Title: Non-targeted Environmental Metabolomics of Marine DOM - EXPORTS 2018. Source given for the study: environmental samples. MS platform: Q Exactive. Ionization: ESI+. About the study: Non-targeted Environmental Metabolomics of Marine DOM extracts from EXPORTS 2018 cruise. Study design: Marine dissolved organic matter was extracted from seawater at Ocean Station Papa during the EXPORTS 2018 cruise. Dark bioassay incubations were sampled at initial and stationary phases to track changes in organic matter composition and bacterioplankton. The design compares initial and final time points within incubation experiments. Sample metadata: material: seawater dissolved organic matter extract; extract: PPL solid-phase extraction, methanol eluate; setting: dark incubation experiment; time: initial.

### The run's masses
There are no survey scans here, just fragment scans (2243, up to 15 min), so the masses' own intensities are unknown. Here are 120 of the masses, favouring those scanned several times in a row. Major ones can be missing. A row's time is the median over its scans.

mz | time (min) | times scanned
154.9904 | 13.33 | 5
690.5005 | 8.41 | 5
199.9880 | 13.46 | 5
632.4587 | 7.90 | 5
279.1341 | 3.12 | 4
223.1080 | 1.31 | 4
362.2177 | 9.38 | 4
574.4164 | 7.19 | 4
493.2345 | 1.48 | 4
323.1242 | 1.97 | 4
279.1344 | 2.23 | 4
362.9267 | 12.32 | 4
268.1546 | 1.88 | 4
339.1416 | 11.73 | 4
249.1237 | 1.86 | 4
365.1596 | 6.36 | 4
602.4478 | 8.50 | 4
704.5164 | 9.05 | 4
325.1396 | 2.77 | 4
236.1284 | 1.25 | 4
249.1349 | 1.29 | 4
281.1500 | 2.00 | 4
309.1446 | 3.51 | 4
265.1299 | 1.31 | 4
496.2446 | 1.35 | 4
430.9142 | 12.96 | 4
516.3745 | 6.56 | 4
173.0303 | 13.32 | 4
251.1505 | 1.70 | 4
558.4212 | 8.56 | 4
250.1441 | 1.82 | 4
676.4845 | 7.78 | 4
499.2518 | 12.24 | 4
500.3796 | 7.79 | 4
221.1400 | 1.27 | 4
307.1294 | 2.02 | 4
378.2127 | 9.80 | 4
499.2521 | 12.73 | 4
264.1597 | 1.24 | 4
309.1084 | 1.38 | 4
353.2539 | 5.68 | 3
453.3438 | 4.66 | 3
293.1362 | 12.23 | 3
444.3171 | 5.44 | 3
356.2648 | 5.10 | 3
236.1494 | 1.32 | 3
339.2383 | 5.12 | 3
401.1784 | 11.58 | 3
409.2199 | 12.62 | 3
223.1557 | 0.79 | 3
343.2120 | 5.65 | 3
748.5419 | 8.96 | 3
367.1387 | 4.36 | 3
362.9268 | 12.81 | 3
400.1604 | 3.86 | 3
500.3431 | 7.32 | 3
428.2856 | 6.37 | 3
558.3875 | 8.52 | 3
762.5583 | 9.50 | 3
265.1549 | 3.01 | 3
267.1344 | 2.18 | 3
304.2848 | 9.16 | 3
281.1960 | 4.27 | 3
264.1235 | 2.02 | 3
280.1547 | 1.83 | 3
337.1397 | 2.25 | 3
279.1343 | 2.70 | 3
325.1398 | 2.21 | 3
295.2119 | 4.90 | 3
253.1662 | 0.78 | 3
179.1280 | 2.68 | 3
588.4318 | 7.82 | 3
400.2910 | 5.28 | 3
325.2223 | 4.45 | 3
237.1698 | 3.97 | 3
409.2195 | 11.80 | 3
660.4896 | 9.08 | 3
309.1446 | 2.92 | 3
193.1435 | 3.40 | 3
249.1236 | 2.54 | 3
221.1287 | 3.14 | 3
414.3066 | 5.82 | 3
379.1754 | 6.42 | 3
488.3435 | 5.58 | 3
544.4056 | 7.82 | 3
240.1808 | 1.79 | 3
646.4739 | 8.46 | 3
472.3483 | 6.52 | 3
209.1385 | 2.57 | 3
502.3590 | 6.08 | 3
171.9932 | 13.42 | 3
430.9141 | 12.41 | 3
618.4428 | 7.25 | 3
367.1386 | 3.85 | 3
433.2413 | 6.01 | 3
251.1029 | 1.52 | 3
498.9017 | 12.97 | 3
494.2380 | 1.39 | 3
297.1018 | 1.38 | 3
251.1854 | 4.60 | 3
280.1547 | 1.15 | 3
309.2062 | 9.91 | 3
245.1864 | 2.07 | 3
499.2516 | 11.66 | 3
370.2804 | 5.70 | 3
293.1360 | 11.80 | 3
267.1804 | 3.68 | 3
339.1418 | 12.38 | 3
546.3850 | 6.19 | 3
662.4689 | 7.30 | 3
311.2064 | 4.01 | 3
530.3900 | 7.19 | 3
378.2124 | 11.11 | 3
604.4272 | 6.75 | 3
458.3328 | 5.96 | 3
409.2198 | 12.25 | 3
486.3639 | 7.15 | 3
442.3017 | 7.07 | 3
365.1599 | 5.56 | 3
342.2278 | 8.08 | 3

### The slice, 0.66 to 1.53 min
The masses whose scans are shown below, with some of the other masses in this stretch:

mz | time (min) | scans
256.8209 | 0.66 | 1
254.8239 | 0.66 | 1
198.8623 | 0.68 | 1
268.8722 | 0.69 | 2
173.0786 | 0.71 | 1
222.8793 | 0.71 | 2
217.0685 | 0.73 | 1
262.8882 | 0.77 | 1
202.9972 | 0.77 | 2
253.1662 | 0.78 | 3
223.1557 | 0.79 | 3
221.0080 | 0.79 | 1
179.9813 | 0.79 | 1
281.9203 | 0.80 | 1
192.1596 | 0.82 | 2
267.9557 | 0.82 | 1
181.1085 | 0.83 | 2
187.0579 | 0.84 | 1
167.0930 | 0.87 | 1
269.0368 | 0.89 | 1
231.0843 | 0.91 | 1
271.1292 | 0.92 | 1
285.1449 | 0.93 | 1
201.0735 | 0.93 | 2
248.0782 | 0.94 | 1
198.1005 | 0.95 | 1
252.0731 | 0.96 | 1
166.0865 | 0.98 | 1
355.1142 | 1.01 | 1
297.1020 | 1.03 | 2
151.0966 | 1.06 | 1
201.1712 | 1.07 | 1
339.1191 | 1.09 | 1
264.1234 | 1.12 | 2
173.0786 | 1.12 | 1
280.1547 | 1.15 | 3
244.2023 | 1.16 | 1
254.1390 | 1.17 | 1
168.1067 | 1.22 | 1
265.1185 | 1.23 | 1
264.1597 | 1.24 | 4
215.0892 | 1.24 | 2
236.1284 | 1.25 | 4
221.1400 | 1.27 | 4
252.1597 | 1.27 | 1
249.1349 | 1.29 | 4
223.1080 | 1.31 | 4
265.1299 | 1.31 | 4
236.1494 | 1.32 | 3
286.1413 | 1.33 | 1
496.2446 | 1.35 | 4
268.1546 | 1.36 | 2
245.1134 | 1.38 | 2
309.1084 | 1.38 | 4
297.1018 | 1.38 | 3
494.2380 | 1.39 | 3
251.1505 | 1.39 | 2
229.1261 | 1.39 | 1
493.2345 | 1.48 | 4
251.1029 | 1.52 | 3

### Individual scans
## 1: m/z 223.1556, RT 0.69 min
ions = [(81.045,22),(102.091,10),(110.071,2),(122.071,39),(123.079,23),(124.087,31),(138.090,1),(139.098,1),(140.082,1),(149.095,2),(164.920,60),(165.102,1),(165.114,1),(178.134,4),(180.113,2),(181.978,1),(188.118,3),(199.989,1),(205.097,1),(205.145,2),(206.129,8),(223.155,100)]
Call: Ion formula probably C11H19N4O+. A better scan would help confirm this. (p = 0.70).
Assigned peaks:
81.045 C4H5N2+
102.091 C5H12NO+
122.071 C6H8N3+
123.079 C6H9N3+•
124.087 C6H10N3+
178.134 C10H16N3+
188.118 C11H14N3+
206.129 C11H16N3O+
223.155 precursor

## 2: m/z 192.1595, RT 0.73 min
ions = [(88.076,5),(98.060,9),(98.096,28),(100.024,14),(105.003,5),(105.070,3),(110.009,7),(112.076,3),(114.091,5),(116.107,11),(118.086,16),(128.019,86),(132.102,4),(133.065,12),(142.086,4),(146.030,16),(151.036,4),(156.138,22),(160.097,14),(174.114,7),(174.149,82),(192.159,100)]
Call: Composition C9H22NO3+; not identified further. (p = 1.00). Class: Organonitrogen compounds.
Assigned peaks:
88.076 C4H10NO+
98.060 C5H8NO+
98.096 C6H12N+
105.070 C8H9+
112.076 C6H10NO+
114.091 C6H12NO+
116.107 C6H14NO+
118.086 C5H12NO2+
132.102 C6H14NO2+
156.138 C9H18NO+
174.149 C9H20NO2+
192.159 precursor

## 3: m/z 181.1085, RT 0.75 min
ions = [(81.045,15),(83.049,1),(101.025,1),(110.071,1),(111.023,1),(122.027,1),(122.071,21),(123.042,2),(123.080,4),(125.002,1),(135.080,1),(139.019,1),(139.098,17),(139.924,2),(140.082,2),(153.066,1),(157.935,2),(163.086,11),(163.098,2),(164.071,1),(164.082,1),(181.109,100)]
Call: Tentatively N-[(4-amino-2-methylpyrimidin-5-yl)methyl]acetamide, CC(=O)NCc1cnc(C)nc1N (C8H12N4O, [M+H]+). (p = 0.62). Class: Diazines.
Assigned peaks:
81.045 C4H5N2+
110.071 C5H8N3+
122.071 C6H8N3+
139.098 C6H11N4+
140.082 C6H10N3O+
163.098 C8H11N4+
164.082 C8H10N3O+
181.109 precursor
Ranked candidates for C8H12N4O [M+H]+:
N-[(4-amino-2-methylpyrimidin-5-yl)methyl]acetamide, CC(=O)NCc1cnc(C)nc1N, p=0.62
none of these, p=0.38

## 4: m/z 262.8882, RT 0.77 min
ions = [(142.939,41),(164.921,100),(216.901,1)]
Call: Reads as inorganic or metal-containing ion. (p = 0.80)

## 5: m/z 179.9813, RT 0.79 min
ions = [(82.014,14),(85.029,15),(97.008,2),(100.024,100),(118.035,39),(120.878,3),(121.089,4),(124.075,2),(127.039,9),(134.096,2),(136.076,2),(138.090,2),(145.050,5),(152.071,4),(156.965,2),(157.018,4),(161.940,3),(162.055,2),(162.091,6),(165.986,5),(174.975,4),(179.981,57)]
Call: Losses from the precursor: SO3 to 100.024. No formula scored well. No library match.

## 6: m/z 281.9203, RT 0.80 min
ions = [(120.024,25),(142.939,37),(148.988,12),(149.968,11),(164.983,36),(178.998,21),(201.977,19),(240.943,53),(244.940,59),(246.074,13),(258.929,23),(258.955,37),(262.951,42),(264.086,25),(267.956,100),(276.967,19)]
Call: Reads as inorganic or metal-containing ion. (p = 0.80)

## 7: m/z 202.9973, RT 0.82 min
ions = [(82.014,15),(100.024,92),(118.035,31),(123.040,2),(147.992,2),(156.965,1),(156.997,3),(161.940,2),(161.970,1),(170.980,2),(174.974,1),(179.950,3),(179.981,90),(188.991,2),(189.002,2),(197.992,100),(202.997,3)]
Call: Reads as magnesium adduct ion (MgC4H7N2O4S+). (p = 0.50)

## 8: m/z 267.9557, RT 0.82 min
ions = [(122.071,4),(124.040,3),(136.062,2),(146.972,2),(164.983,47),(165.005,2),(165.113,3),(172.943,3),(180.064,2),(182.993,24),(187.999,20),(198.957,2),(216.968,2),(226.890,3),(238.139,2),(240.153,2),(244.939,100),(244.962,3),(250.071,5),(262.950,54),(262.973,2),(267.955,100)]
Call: Reads as inorganic or metal-containing ion. (p = 0.80)

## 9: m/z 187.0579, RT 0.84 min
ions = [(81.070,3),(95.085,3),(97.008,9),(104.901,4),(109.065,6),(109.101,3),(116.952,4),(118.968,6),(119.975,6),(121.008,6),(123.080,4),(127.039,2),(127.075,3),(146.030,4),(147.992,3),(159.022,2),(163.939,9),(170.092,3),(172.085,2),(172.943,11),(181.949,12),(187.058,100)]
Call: Ion formula probably C6H12NaO5+. A better scan would help confirm this.

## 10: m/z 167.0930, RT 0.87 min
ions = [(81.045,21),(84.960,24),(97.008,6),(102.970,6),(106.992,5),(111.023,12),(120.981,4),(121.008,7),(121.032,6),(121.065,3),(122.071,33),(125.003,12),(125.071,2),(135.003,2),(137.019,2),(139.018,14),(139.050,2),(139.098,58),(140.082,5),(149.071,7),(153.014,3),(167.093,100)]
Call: Ion C7H11N4O+, likely [M+H]+ of C7H10N4O; structure open. A better scan would help confirm this. (p = 0.77).
Assigned peaks:
81.045 C4H5N2+
122.071 C6H8N3+
139.098 C6H11N4+
140.082 C6H10N3O+
167.093 precursor
Ranked candidates for C7H10N4O [M+H]+:
4-amino-5-formamidomethyl-2-methylpyrimidine, Cc1ncc(CNC=O)c(N)n1, p=0.39
none of these, p=0.61

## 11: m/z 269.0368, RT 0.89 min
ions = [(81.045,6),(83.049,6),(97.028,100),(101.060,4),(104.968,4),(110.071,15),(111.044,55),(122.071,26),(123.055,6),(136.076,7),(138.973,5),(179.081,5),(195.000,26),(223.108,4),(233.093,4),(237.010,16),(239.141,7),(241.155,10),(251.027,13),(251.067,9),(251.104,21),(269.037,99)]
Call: Losses from the precursor: H2O to 251.027, CH4O to 237.010. By mass alone: 81.045 C4H5N2+. Ranked ion formulas (unconfirmed): C16H10ClO2+ 0.18; C15H10O3P+ 0.12. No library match.

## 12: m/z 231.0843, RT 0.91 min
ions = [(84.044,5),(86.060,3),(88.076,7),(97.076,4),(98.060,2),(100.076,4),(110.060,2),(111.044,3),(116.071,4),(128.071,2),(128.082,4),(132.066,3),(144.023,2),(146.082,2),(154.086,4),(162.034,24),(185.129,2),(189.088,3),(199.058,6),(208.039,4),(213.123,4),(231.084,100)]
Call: Ion formula probably C8H16NaO6+. A better scan would help confirm this.

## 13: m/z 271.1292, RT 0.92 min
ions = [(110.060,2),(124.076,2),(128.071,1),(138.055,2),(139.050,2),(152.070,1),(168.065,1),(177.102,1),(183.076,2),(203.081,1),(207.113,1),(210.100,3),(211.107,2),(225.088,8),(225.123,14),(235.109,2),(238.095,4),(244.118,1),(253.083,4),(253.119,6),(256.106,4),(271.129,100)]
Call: Ion formula probably C12H19N2O5+. A better scan would help confirm this. (p = 0.86).
Assigned peaks:
110.060 C6H8NO+
124.076 C7H10NO+
128.071 C6H10NO2+
138.055 C7H8NO2+
139.050 C6H7N2O2+
152.070 C8H10NO2+
168.065 C8H10NO3+
177.102 C10H13N2O+
183.076 C8H11N2O3+
203.081 C11H11N2O2+
207.113 C11H15N2O2+
210.100 C10H14N2O3+•
225.123 C11H17N2O3+
235.109 C12H15N2O3+
238.095 C11H14N2O4+•
244.118 C11H18NO5+
253.119 C12H17N2O4+
256.106 C11H16N2O5+•
271.129 precursor

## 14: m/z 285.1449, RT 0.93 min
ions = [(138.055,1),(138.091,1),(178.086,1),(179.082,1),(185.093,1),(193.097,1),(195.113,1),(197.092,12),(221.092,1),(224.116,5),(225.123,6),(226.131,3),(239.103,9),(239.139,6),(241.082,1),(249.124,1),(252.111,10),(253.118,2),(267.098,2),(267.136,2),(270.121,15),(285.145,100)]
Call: [M+H]+ of C13H20N2O5, probably Palythene, CC=CNC1=C(OC)C(=NCC(=O)O)CC(O)(CO)C1. (p = 0.76). Class: Carboxylic acids and derivatives.
Assigned peaks:
138.055 C7H8NO2+
138.091 C8H12NO+
178.086 C10H12NO2+
179.082 C9H11N2O2+
185.093 C8H13N2O3+
193.097 C10H13N2O2+
195.113 C10H15N2O2+
197.092 C9H13N2O3+
221.092 C11H13N2O3+
224.116 C11H16N2O3+•
225.123 C11H17N2O3+ (piece *N=C1CC(O)(CO)CC(NC=CC)=C1OC)
226.131 C11H18N2O3+•
239.103 C11H15N2O4+
239.139 C12H19N2O3+
241.082 C10H13N2O5+
249.124 C13H17N2O3+
252.111 C12H16N2O4+•
253.118 C12H17N2O4+
270.121 C12H18N2O5+•
285.145 precursor
Ranked candidates for C13H20N2O5 [M+H]+:
Palythene, CC=CNC1=C(OC)C(=NCC(=O)O)CC(O)(CO)C1, p=0.76
none of these, p=0.24

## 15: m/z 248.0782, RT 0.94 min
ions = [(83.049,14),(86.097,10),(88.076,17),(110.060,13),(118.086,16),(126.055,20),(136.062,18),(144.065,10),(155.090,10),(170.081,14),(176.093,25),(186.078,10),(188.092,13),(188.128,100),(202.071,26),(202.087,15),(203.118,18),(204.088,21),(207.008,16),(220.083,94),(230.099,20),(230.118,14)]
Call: Losses from the precursor: CO to 220.083, CO2 to 204.088. By mass alone: 170.081 C8H12NO3+, 144.065 C6H10NO3+, 136.062 C5H6N5+, 126.055 C6H8NO2+, 118.086 C5H12NO2+, 110.060 C6H8NO+, 88.076 C4H10NO+, 86.097 C5H12N+, 83.049 C5H7O+. Commonly read as 136.062 (protonated adenine), though other structures fit. No formula scored well. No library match.

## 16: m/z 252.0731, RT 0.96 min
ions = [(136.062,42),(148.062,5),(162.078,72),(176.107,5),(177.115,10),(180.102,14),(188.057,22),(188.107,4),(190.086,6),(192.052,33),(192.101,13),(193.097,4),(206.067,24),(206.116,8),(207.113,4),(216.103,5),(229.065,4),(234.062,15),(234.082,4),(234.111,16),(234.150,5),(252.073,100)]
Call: Tentatively 2-(9H-purin-6-ylamino)butanedioic acid, O=C(O)CC(Nc1ncnc2[nH]cnc12)C(=O)O (C9H9N5O4, [M+H]+). (p = 0.55). Class: Carboxylic acids and derivatives.
Assigned peaks:
136.062 C5H6N5+
148.062 C6H6N5+
162.078 C7H8N5+
188.057 C8H6N5O+
192.052 C7H6N5O2+
206.067 C8H8N5O2+
234.062 C9H8N5O3+
252.073 precursor
Ranked candidates for C9H9N5O4 [M+H]+:
2-(9H-purin-6-ylamino)butanedioic acid, O=C(O)CC(Nc1ncnc2[nH]cnc12)C(=O)O, p=0.55
none of these, p=0.45

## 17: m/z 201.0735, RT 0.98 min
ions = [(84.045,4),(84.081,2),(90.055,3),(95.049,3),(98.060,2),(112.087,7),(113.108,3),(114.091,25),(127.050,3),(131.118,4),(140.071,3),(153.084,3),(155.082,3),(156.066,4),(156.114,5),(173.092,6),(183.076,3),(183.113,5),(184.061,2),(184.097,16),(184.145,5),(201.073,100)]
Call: Ion formula probably C7H14NaO5+. The call may need more than this one scan.

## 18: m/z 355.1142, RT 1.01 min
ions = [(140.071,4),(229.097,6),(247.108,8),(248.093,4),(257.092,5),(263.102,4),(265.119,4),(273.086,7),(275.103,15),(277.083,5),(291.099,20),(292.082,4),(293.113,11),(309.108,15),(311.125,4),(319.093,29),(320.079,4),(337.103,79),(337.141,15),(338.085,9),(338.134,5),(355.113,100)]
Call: Ion C15H19N2O8+, likely [M+H]+ of C15H18N2O8; structure open. (p = 0.87).
Assigned peaks:
140.071 C7H10NO2+
229.097 C13H13N2O2+
247.108 C13H15N2O3+
257.092 C14H13N2O3+
265.119 C13H17N2O4+
275.103 C14H15N2O4+
277.083 C13H13N2O5+
291.099 C14H15N2O5+
292.082 C14H14NO6+
293.113 C14H17N2O5+
309.108 C14H17N2O6+
311.125 C14H19N2O6+
319.093 C15H15N2O6+
337.103 C15H17N2O7+
355.113 precursor
Ranked candidates for C15H18N2O8 [M+H]+:
O=C(O)CCCC(NC=CC1=CC(C(=O)O)=NC(C(=O)O)C1)C(=O)O (in silico), p=0.08
Nc1c(CC(=O)O)c(N)c(CC(=O)O)c(CC(=O)O)c1CCC(=O)O, p=0.04
Nc1c(CCC(=O)O)c(CC(=O)O)c(N)c(CC(=O)O)c1CC(=O)O, p=0.03
none of these, p=0.85

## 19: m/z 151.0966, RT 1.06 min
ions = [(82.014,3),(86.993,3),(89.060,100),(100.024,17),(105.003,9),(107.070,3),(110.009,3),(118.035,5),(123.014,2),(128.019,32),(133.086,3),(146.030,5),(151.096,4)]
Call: [M+H]+ of C6H14O4, probably Triethylene glycol, OCCOCCOCCO. (p = 0.80). Class: Organooxygen compounds.
Assigned peaks:
89.060 C4H9O2+ (piece *CCOCCO)
151.096 precursor
Ranked candidates for C6H14O4 [M+H]+:
Triethylene glycol, OCCOCCOCCO, p=0.80
none of these, p=0.20

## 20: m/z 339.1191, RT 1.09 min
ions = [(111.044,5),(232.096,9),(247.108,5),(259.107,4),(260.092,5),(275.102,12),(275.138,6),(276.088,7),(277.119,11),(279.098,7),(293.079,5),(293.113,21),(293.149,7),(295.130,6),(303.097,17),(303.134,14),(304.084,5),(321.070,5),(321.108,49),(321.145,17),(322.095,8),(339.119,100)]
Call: Ion C15H19N2O7+, likely [M+H]+ of C15H18N2O7; structure open. (p = 0.85).
Assigned peaks:
111.044 C6H7O2+
232.096 C13H14NO3+
247.108 C13H15N2O3+
259.107 C14H15N2O3+
260.092 C14H14NO4+
275.102 C14H15N2O4+
276.088 C14H14NO5+
277.119 C14H17N2O4+
279.098 C13H15N2O5+
293.113 C14H17N2O5+
303.097 C15H15N2O5+
321.108 C15H17N2O6+
339.119 precursor

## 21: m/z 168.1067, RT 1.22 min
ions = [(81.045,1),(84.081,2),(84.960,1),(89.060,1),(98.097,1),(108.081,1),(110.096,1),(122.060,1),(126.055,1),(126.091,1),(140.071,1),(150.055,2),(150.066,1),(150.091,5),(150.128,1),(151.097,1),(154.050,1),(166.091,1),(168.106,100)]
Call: No formula scored well. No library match.

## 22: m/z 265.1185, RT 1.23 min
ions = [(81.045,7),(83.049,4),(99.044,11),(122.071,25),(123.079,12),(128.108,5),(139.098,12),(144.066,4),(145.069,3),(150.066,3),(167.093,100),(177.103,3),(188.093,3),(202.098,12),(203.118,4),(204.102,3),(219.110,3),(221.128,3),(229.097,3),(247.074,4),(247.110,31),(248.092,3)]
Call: By mass alone: 139.098 C6H11N4+, 122.071 C6H8N3+, 99.044 C5H7O2+, 81.045 C4H5N2+. No formula scored well. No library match.

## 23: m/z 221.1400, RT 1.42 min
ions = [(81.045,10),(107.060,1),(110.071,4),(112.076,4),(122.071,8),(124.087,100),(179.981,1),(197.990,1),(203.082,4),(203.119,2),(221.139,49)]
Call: Ion C11H17N4O+, likely [M+H]+ of C11H16N4O; structure open. (p = 0.76).
Assigned peaks:
81.045 C4H5N2+
122.071 C6H8N3+
124.087 C6H10N3+
221.139 precursor

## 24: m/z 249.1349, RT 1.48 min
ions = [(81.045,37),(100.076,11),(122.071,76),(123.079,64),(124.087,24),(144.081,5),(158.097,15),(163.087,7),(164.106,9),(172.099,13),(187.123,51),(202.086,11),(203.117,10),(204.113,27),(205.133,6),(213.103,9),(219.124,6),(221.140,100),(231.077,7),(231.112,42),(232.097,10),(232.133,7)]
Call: Losses from the precursor: CO to 221.140, CH3NO to 204.113. Ranked ion formulas (unconfirmed): C12H17N4O2+ 0.50. Under C12H17N4O2+: peaks explained: 219.124 C11H15N4O+, 204.113 C11H14N3O+, 163.087 C9H11N2O+, 158.097 C11H12N+, 144.081 C10H10N+, 124.087 C6H10N3+, 122.071 C6H8N3+, 100.076 C5H10NO+, 81.045 C4H5N2+. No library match.

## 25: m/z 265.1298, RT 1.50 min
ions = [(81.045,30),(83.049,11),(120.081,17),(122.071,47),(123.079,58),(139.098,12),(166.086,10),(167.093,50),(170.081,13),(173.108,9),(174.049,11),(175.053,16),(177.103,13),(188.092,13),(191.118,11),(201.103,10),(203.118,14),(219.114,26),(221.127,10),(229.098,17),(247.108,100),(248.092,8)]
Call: By mass alone: 173.108 C11H13N2+, 170.081 C8H12NO3+, 167.093 C7H11N4O+, 139.098 C6H11N4+, 122.071 C6H8N3+, 120.081 C8H10N+, 83.049 C5H7O+, 81.045 C4H5N2+. Commonly read as 120.081 (phenylalanine immonium), though other structures fit. No formula scored well. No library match.

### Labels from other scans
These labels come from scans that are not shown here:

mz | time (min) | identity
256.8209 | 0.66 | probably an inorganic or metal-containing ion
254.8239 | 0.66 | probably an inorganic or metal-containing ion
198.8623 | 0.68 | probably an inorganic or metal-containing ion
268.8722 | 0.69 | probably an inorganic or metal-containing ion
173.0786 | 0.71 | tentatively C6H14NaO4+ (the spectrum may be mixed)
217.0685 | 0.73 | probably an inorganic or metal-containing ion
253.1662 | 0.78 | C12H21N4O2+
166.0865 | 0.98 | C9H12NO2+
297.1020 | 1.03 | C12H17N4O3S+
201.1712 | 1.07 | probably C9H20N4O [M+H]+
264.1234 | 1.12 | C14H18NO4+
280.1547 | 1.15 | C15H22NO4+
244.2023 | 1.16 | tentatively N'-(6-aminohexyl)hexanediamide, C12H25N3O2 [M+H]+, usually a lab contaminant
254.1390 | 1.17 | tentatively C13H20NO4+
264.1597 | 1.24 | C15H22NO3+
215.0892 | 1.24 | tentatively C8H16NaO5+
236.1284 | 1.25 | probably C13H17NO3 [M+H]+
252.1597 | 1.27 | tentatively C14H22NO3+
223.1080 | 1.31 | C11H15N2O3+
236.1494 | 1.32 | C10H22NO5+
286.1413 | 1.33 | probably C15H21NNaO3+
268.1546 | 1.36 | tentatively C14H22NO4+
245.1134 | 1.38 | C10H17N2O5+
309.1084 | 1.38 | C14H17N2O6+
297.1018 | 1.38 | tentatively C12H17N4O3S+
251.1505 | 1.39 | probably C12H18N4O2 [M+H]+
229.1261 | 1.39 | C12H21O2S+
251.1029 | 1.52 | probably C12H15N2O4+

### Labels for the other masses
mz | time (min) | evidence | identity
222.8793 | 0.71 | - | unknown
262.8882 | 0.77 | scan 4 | probably an inorganic or metal-containing ion
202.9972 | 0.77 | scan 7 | probably a magnesium adduct ion
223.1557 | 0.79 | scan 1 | tentatively C11H19N4O+
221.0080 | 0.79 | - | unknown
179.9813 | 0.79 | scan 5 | unknown
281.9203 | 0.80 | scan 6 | probably an inorganic or metal-containing ion
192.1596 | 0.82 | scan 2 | C9H22NO3+
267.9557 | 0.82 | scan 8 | probably an inorganic or metal-containing ion
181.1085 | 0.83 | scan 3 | tentatively N-[(4-amino-2-methylpyrimidin-5-yl)methyl]acetamide, C8H12N4O [M+H]+
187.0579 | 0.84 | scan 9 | tentatively C6H12NaO5+
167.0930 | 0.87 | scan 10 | probably C7H10N4O [M+H]+
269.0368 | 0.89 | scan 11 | unknown
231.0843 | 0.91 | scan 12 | tentatively C8H16NaO6+
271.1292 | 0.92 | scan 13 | tentatively C12H19N2O5+
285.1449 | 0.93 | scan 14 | likely Palythene, C13H20N2O5 [M+H]+
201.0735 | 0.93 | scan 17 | tentatively C7H14NaO5+
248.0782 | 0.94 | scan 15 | unknown
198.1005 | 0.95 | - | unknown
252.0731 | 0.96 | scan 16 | tentatively 2-(9H-purin-6-ylamino)butanedioic acid, C9H9N5O4 [M+H]+
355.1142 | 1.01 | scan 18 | probably C15H18N2O8 [M+H]+
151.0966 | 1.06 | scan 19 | likely Triethylene glycol, C6H14O4 [M+H]+, usually a lab contaminant
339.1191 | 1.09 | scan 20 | probably C15H18N2O7 [M+H]+
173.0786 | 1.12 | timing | probably [M+Na]+ of the molecule that gives 151.0966 (likely Triethylene glycol), usually a lab contaminant
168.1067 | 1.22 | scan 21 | unknown
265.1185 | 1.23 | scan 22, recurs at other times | unknown (perhaps background, or a peak's tail)
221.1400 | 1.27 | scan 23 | probably C11H16N4O [M+H]+
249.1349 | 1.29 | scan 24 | unknown
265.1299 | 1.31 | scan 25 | unknown
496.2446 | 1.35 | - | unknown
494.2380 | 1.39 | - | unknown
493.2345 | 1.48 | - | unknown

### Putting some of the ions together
- At 1.06 min, 2 masses probably come from one molecule, likely Triethylene glycol (C6H14O4), usually a lab contaminant: 151.0966 [M+H]+ and 173.0786 [M+Na]+.